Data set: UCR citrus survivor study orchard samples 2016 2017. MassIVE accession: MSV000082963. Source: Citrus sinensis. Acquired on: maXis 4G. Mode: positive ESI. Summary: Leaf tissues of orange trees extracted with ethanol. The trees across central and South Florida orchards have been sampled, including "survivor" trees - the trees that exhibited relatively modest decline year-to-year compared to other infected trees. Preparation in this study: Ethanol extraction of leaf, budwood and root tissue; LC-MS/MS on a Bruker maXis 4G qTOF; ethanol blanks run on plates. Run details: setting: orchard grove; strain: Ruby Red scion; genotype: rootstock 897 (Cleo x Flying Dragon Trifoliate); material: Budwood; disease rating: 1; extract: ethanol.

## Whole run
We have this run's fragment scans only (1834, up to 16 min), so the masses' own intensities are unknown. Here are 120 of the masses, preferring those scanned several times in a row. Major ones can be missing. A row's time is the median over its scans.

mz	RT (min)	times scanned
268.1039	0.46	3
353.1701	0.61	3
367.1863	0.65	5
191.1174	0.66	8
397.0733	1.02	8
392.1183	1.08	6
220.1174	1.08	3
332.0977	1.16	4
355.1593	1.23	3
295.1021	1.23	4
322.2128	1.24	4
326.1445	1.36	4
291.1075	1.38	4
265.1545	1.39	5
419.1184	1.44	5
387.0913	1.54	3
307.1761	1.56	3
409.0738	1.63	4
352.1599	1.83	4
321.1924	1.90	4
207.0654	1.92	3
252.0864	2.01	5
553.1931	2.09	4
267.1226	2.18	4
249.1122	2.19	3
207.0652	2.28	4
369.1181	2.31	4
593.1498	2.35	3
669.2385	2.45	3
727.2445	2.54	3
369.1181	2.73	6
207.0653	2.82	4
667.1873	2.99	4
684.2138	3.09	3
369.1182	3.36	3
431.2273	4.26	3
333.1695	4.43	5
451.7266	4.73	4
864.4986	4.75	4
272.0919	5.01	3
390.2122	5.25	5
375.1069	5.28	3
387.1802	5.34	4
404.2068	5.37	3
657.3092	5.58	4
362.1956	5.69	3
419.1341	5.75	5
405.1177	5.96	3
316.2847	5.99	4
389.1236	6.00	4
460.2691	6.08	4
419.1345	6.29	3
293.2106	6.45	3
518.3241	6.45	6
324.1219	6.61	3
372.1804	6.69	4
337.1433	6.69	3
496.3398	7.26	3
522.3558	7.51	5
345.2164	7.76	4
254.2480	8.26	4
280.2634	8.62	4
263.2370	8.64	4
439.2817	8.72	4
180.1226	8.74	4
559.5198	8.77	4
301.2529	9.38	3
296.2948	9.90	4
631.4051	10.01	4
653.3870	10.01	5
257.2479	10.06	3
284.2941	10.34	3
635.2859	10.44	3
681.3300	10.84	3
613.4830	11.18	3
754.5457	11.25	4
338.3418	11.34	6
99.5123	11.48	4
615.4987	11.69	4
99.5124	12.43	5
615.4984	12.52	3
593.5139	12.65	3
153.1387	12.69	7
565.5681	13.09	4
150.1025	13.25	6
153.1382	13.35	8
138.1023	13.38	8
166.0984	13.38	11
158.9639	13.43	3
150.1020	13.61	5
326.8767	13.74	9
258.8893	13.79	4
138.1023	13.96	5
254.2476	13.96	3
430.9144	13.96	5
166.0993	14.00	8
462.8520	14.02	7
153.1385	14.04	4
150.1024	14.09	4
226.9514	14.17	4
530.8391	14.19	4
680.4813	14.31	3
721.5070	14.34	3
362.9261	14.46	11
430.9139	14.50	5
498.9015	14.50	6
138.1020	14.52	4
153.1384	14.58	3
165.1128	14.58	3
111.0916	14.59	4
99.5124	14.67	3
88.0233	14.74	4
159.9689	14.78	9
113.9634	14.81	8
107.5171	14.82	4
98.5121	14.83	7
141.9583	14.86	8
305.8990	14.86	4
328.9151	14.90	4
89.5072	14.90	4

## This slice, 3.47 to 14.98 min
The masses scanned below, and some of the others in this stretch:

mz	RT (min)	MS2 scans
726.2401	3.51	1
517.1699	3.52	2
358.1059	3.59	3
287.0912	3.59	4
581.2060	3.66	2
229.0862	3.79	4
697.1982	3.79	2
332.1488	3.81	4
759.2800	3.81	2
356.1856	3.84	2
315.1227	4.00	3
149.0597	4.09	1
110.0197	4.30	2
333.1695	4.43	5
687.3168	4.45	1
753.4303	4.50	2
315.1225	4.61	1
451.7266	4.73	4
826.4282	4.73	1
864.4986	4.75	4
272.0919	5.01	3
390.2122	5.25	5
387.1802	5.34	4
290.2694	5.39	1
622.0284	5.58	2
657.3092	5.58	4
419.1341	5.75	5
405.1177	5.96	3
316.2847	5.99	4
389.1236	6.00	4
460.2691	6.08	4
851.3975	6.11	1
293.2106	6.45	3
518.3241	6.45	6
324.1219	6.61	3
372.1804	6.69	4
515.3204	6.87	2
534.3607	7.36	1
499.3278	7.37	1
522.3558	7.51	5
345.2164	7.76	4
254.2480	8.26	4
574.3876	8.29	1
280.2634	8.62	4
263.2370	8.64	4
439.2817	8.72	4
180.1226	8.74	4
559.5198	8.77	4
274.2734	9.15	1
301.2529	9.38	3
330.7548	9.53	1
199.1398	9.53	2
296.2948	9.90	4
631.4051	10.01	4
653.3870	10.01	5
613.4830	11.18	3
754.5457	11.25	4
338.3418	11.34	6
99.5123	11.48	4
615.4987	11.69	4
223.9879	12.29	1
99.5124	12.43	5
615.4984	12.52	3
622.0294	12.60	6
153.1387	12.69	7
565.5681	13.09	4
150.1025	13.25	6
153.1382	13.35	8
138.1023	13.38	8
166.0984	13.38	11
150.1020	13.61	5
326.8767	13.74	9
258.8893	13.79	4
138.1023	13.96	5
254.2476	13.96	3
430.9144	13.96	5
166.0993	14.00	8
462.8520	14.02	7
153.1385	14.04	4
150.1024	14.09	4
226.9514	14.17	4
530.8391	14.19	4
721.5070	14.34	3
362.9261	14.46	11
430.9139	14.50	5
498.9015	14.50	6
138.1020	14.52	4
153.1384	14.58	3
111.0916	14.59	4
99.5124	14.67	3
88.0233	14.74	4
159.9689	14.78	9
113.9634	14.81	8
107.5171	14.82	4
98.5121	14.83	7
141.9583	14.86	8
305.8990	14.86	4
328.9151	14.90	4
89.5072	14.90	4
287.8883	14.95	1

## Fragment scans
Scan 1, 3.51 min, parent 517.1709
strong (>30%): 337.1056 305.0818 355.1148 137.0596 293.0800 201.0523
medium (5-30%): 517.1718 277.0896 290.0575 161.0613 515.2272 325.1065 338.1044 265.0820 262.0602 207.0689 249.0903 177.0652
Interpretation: Losses from the precursor: C6H12O6 to 337.1056. Composition C26H29O11+; not identified further. A better scan would help confirm this.

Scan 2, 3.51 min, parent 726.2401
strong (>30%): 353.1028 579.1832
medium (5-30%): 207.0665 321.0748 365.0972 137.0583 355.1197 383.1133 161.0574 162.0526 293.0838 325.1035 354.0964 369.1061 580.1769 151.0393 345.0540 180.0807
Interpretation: Best ion formula, uncertain: C36H40NO15+. Estimated probability 0.58.

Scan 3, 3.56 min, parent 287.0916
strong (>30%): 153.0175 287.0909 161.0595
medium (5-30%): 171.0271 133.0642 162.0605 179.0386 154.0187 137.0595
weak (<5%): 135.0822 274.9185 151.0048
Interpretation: Tentatively isosakuranetin, COc1ccc(C2CC(=O)c3c(O)cc(O)cc3O2)cc1 or a related isomer (C16H14O5, [M+H]+). A better scan would help confirm this. Estimated probability 0.51.
Ranked candidates for C16H14O5 [M+H]+: 0.31 isosakuranetin, COc1ccc(C2CC(=O)c3c(O)cc(O)cc3O2)cc1; 0.69 none of these

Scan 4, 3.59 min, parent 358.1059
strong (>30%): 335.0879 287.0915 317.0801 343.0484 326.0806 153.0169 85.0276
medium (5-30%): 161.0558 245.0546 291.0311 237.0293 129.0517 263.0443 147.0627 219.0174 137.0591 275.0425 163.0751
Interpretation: Low-mass fragments fit 85.0276 C4H5O2+. Formula: undetermined. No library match.

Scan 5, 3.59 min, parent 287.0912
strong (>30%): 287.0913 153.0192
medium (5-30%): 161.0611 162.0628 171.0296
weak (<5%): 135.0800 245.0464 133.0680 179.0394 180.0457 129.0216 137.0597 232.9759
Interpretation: Composition C16H15O5+; not identified further. A better scan would help confirm this.

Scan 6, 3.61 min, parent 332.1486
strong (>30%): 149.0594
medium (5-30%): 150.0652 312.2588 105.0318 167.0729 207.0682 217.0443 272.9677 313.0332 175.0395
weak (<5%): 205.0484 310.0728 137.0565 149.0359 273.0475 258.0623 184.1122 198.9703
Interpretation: Best ion formula, uncertain: C18H22NO5+. A better scan would help confirm this. Estimated probability 0.70.

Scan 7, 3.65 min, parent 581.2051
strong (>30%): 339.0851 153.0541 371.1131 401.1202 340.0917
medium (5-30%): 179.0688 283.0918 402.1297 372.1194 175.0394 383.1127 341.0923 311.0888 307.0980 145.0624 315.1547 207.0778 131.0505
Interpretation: Low-mass fragments fit 153.0541 C8H9O3+. Formula: undetermined. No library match.

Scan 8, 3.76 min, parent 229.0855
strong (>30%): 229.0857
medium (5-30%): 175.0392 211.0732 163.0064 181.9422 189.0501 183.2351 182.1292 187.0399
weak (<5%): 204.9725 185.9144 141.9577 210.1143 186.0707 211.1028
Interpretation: Best ion formula, uncertain: C14H13O3+.

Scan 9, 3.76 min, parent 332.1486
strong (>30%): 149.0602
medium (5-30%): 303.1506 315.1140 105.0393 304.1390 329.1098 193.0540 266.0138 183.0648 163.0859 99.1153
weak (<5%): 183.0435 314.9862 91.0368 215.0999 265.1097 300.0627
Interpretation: Likely Diethylene glycol dibenzoate, O=C(OCCOCCOC(=O)c1ccccc1)c1ccccc1 (C18H18O5, [M+NH4]+). A better scan would help confirm this. Estimated probability 0.73.
Ranked candidates for C18H18O5 [M+NH4]+: 0.73 Diethylene glycol dibenzoate, O=C(OCCOCCOC(=O)c1ccccc1)c1ccccc1; 0.27 none of these

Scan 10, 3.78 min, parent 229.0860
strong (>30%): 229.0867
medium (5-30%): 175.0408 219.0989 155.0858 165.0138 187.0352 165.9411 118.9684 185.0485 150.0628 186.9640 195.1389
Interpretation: Losses from the precursor: C2H2O3 to 155.0858. Composition C14H13O3+; not identified further. A better scan would help confirm this.

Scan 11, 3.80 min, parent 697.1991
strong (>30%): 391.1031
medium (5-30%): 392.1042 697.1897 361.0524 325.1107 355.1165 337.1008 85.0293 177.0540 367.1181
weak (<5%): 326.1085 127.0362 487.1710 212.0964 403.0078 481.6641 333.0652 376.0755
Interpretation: Best ion formula, uncertain: C31H37O18+. A better scan would help confirm this.

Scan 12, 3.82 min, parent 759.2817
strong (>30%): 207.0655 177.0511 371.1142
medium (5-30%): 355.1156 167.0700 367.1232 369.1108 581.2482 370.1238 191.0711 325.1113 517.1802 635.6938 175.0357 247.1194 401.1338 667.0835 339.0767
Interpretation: Composition C38H47O16+; not identified further. A better scan would help confirm this.

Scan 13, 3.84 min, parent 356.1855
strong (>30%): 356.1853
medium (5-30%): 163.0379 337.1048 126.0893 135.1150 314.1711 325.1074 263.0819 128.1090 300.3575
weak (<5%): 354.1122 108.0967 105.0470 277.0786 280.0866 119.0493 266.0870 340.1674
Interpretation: Composition C21H26NO4+; not identified further.

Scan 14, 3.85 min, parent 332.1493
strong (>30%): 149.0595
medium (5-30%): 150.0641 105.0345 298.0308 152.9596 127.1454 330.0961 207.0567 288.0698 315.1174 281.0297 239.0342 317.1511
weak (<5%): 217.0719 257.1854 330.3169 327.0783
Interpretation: Best ion formula, uncertain: C18H22NO5+. A better scan would help confirm this. Estimated probability 0.79.

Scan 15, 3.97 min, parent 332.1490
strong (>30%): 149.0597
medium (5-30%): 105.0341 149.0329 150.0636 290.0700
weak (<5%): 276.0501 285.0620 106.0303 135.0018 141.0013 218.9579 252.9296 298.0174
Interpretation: Likely Diethylene glycol dibenzoate, O=C(OCCOCCOC(=O)c1ccccc1)c1ccccc1 (C18H18O5, [M+NH4]+). A better scan would help confirm this. Estimated probability 0.73.
Ranked candidates for C18H18O5 [M+NH4]+: 0.73 Diethylene glycol dibenzoate, O=C(OCCOCCOC(=O)c1ccccc1)c1ccccc1; 0.27 none of these

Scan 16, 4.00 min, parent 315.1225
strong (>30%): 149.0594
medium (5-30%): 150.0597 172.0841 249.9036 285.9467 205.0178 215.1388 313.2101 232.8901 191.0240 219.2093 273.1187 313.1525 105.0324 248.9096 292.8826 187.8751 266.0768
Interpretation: Tentatively Diethylene glycol dibenzoate, O=C(OCCOCCOC(=O)c1ccccc1)c1ccccc1 (C18H18O5, [M+H]+). Estimated probability 0.52.
Ranked candidates for C18H18O5 [M+H]+: 0.52 Diethylene glycol dibenzoate, O=C(OCCOCCOC(=O)c1ccccc1)c1ccccc1; 0.48 none of these

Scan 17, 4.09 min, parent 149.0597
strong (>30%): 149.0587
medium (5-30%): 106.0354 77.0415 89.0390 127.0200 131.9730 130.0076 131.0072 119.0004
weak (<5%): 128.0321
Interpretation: Losses from the precursor: C2H4O2 to 89.0390. C9H9O2+; most likely C9H8O2 as [M+H]+. No structure assigned.

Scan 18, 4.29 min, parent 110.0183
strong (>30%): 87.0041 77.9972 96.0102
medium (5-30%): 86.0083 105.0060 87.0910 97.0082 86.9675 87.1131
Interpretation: Likely inorganic or metal-containing ion. Estimated probability 0.81.

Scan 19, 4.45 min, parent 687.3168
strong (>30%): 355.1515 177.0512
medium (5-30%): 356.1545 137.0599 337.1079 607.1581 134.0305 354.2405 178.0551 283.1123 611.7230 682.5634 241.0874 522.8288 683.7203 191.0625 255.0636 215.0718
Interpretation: Best ion formula, uncertain: C38H48NaO10+. Another ion of the same compound would help confirm this. Estimated probability 0.69.

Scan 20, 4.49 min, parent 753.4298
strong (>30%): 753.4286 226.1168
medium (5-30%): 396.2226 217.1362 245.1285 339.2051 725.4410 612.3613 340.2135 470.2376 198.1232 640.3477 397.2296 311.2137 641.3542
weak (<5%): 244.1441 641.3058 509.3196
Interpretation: C38H57N8O8+; most likely C38H56N8O8 as [M+H]+. No structure assigned. Estimated probability 0.90. Likely class: Carboxylic acids and derivatives. A better scan would help confirm this.

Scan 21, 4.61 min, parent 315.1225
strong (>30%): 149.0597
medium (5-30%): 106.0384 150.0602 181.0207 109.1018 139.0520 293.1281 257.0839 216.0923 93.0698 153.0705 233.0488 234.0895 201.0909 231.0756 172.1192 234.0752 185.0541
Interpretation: Assigned product ions: 201.0909 C13H13O2+, 153.0705 C12H9+, 149.0597 C9H9O2+, 109.1018 C8H13+, 93.0698 C7H9+. Composition C18H19O5+; not identified further. Estimated probability 0.90.

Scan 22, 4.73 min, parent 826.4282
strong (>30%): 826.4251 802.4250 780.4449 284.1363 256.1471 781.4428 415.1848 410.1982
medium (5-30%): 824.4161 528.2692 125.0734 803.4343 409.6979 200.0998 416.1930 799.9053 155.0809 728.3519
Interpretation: Low-mass fragments fit 155.0809 C7H11N2O2+. Formula: undetermined. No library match.

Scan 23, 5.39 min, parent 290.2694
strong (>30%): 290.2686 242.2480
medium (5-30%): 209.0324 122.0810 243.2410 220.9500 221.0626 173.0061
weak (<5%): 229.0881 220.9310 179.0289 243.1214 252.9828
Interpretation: Low-mass fragments fit 122.0810 C4H12NO3+. Tentative formulas, best first: C16H36NO3+, score 0.16. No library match.

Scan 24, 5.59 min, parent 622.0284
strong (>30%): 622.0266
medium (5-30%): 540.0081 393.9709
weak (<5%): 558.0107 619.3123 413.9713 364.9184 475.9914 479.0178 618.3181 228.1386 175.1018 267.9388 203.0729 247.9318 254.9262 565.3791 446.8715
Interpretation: Losses from the precursor: CH2O2 + H2O to 558.0107. Formula: undetermined. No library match.

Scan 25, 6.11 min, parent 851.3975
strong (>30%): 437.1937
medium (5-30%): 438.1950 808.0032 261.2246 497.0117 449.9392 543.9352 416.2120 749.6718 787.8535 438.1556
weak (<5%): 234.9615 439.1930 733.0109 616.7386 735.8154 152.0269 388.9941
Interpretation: Best ion formula, uncertain: C48H60NaO12+. A better scan would help confirm this. Estimated probability 0.77.

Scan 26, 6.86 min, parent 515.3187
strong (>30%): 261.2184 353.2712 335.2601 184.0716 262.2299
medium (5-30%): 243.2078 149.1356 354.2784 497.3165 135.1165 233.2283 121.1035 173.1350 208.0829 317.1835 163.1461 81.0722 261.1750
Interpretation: Low-mass fragments fit 135.1165 C10H15+. Formula: undetermined. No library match.

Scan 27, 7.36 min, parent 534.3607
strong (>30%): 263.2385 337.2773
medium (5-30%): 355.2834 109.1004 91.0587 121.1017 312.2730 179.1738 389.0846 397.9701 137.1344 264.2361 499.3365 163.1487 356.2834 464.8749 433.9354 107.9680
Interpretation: Low-mass fragments fit 109.1004 C8H13+. Formula: undetermined. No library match.

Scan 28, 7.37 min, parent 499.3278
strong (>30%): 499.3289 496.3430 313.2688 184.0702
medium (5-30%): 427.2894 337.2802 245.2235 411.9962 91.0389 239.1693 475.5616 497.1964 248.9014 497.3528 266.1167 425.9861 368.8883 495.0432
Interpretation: Low-mass fragments fit 91.0389 C3H7O3+. Formula: undetermined. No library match.

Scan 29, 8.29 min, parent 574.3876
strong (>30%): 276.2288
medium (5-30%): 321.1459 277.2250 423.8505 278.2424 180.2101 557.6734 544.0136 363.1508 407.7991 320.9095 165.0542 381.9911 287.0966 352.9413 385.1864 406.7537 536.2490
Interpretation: Tentative formulas, best first: C30H57NO7P+, score 0.12. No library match.

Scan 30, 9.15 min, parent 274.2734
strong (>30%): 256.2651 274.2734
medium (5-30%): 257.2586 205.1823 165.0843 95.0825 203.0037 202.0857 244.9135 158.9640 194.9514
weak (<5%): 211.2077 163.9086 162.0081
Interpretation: Composition C16H36NO2+; not identified further. A better scan would help confirm this.

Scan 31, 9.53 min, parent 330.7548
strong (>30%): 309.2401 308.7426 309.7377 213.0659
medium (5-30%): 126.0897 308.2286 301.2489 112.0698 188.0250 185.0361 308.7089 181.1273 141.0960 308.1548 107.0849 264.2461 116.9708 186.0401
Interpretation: Low-mass fragments fit 107.0849 C8H11+. Formula: undetermined. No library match.

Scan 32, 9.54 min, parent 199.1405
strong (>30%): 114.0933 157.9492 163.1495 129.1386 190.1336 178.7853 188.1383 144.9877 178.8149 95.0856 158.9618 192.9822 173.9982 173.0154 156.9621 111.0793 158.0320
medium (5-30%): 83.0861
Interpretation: Low-mass fragments fit 129.1386 C7H17N2+. Formula: undetermined. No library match.

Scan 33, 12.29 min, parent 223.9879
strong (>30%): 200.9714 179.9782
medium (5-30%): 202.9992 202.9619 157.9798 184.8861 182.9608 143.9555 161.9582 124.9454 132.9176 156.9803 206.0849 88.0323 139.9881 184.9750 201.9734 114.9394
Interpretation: Likely inorganic or metal-containing ion. Estimated probability 0.65.

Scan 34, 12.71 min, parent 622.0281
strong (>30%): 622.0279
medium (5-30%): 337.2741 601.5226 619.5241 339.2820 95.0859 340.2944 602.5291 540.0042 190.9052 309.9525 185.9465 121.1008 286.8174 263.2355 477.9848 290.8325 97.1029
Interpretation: Low-mass fragments fit 121.1008 C9H13+, 95.0859 C7H11+. Formula: undetermined. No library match.

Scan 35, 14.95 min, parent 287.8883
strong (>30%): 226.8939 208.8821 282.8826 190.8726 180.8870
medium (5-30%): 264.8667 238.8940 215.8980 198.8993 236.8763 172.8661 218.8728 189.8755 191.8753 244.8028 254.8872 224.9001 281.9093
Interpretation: Likely inorganic or metal-containing ion. Estimated probability 0.65.

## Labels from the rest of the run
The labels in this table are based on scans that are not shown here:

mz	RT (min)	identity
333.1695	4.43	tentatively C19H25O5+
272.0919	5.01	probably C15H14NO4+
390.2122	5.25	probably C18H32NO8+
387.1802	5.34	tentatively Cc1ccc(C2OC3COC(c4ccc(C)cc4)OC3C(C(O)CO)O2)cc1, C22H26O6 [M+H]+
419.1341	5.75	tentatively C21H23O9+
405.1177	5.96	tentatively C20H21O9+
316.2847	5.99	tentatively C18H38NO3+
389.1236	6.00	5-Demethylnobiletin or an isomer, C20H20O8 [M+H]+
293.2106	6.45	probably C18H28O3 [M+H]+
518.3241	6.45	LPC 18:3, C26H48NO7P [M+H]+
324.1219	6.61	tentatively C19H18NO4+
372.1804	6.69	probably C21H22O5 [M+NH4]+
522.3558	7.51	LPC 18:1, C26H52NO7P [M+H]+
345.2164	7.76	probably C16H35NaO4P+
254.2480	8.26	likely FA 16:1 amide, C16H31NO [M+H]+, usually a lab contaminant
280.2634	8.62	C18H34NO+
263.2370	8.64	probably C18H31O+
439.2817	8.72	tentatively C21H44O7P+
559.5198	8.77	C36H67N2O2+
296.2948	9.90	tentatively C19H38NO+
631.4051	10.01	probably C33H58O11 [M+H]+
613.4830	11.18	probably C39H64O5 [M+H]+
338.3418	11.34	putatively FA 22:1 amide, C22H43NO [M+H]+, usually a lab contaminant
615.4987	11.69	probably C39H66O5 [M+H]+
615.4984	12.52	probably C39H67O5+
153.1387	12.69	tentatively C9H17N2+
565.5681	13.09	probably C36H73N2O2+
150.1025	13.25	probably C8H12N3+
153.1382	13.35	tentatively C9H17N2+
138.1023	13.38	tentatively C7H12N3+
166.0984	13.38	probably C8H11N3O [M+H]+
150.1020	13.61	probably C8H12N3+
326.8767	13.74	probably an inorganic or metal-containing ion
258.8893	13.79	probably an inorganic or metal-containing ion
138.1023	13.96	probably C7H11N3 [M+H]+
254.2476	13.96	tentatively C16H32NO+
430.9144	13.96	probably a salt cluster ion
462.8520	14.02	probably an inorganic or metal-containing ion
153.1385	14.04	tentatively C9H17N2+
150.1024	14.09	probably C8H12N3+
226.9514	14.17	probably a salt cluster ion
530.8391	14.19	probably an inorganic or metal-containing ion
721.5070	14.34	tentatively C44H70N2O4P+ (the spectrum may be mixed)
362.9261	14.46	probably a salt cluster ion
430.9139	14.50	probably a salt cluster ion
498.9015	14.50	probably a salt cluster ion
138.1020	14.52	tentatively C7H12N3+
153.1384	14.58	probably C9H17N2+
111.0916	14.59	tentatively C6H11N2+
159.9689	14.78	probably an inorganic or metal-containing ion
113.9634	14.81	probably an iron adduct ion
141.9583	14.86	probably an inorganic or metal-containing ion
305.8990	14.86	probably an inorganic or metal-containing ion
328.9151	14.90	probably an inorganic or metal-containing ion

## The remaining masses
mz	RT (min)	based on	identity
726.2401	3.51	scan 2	tentatively C36H40NO15+
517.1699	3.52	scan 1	probably C26H29O11+
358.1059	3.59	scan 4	unassigned
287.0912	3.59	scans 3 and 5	tentatively isosakuranetin or an isomer, C16H14O5 [M+H]+
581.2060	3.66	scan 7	unassigned
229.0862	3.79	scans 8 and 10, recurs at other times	tentatively C14H13O3+ (perhaps background, or a peak's tail)
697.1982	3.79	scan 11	tentatively C31H37O18+
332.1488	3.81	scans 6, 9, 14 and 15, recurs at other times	likely Diethylene glycol dibenzoate, C18H18O5 [M+NH4]+, usually a lab contaminant (perhaps background, or a peak's tail)
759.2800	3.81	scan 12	probably C38H47O16+
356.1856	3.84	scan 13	probably C21H26NO4+
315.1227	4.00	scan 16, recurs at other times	tentatively Diethylene glycol dibenzoate, C18H18O5 [M+H]+, usually a lab contaminant (perhaps background, or a peak's tail)
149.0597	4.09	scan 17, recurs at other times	probably C9H8O2 [M+H]+ (perhaps background, or a peak's tail)
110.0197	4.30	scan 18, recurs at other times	probably an inorganic or metal-containing ion (perhaps background, or a peak's tail)
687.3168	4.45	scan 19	tentatively C38H48NaO10+
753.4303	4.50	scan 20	probably C38H56N8O8 [M+H]+
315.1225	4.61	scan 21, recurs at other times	C18H19O5+ (perhaps background, or a peak's tail)
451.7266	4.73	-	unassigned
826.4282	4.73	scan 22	unassigned
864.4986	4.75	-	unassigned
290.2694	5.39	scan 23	unassigned
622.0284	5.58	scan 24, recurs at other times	unassigned (perhaps background, or a peak's tail)
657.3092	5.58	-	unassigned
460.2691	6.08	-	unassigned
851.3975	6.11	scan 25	tentatively C48H60NaO12+
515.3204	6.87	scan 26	unassigned
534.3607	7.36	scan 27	unassigned
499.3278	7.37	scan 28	unassigned
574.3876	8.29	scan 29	unassigned
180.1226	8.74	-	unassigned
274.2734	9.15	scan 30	probably C16H36NO2+
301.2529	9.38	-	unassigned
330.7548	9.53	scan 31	unassigned
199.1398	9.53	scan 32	unassigned
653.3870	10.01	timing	probably [M+Na]+ of the molecule that gives 631.4051 (C33H58O11)
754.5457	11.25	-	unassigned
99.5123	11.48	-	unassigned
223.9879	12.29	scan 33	probably an inorganic or metal-containing ion
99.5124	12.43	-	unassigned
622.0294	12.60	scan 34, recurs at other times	unassigned (perhaps background, or a peak's tail)
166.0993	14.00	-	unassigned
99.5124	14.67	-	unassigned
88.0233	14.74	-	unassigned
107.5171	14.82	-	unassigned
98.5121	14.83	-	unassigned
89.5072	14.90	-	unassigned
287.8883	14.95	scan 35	probably an inorganic or metal-containing ion

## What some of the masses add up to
- At 10.01 min, 2 masses probably come from one molecule, C33H58O11: 631.4051 [M+H]+ and 653.3870 [M+Na]+.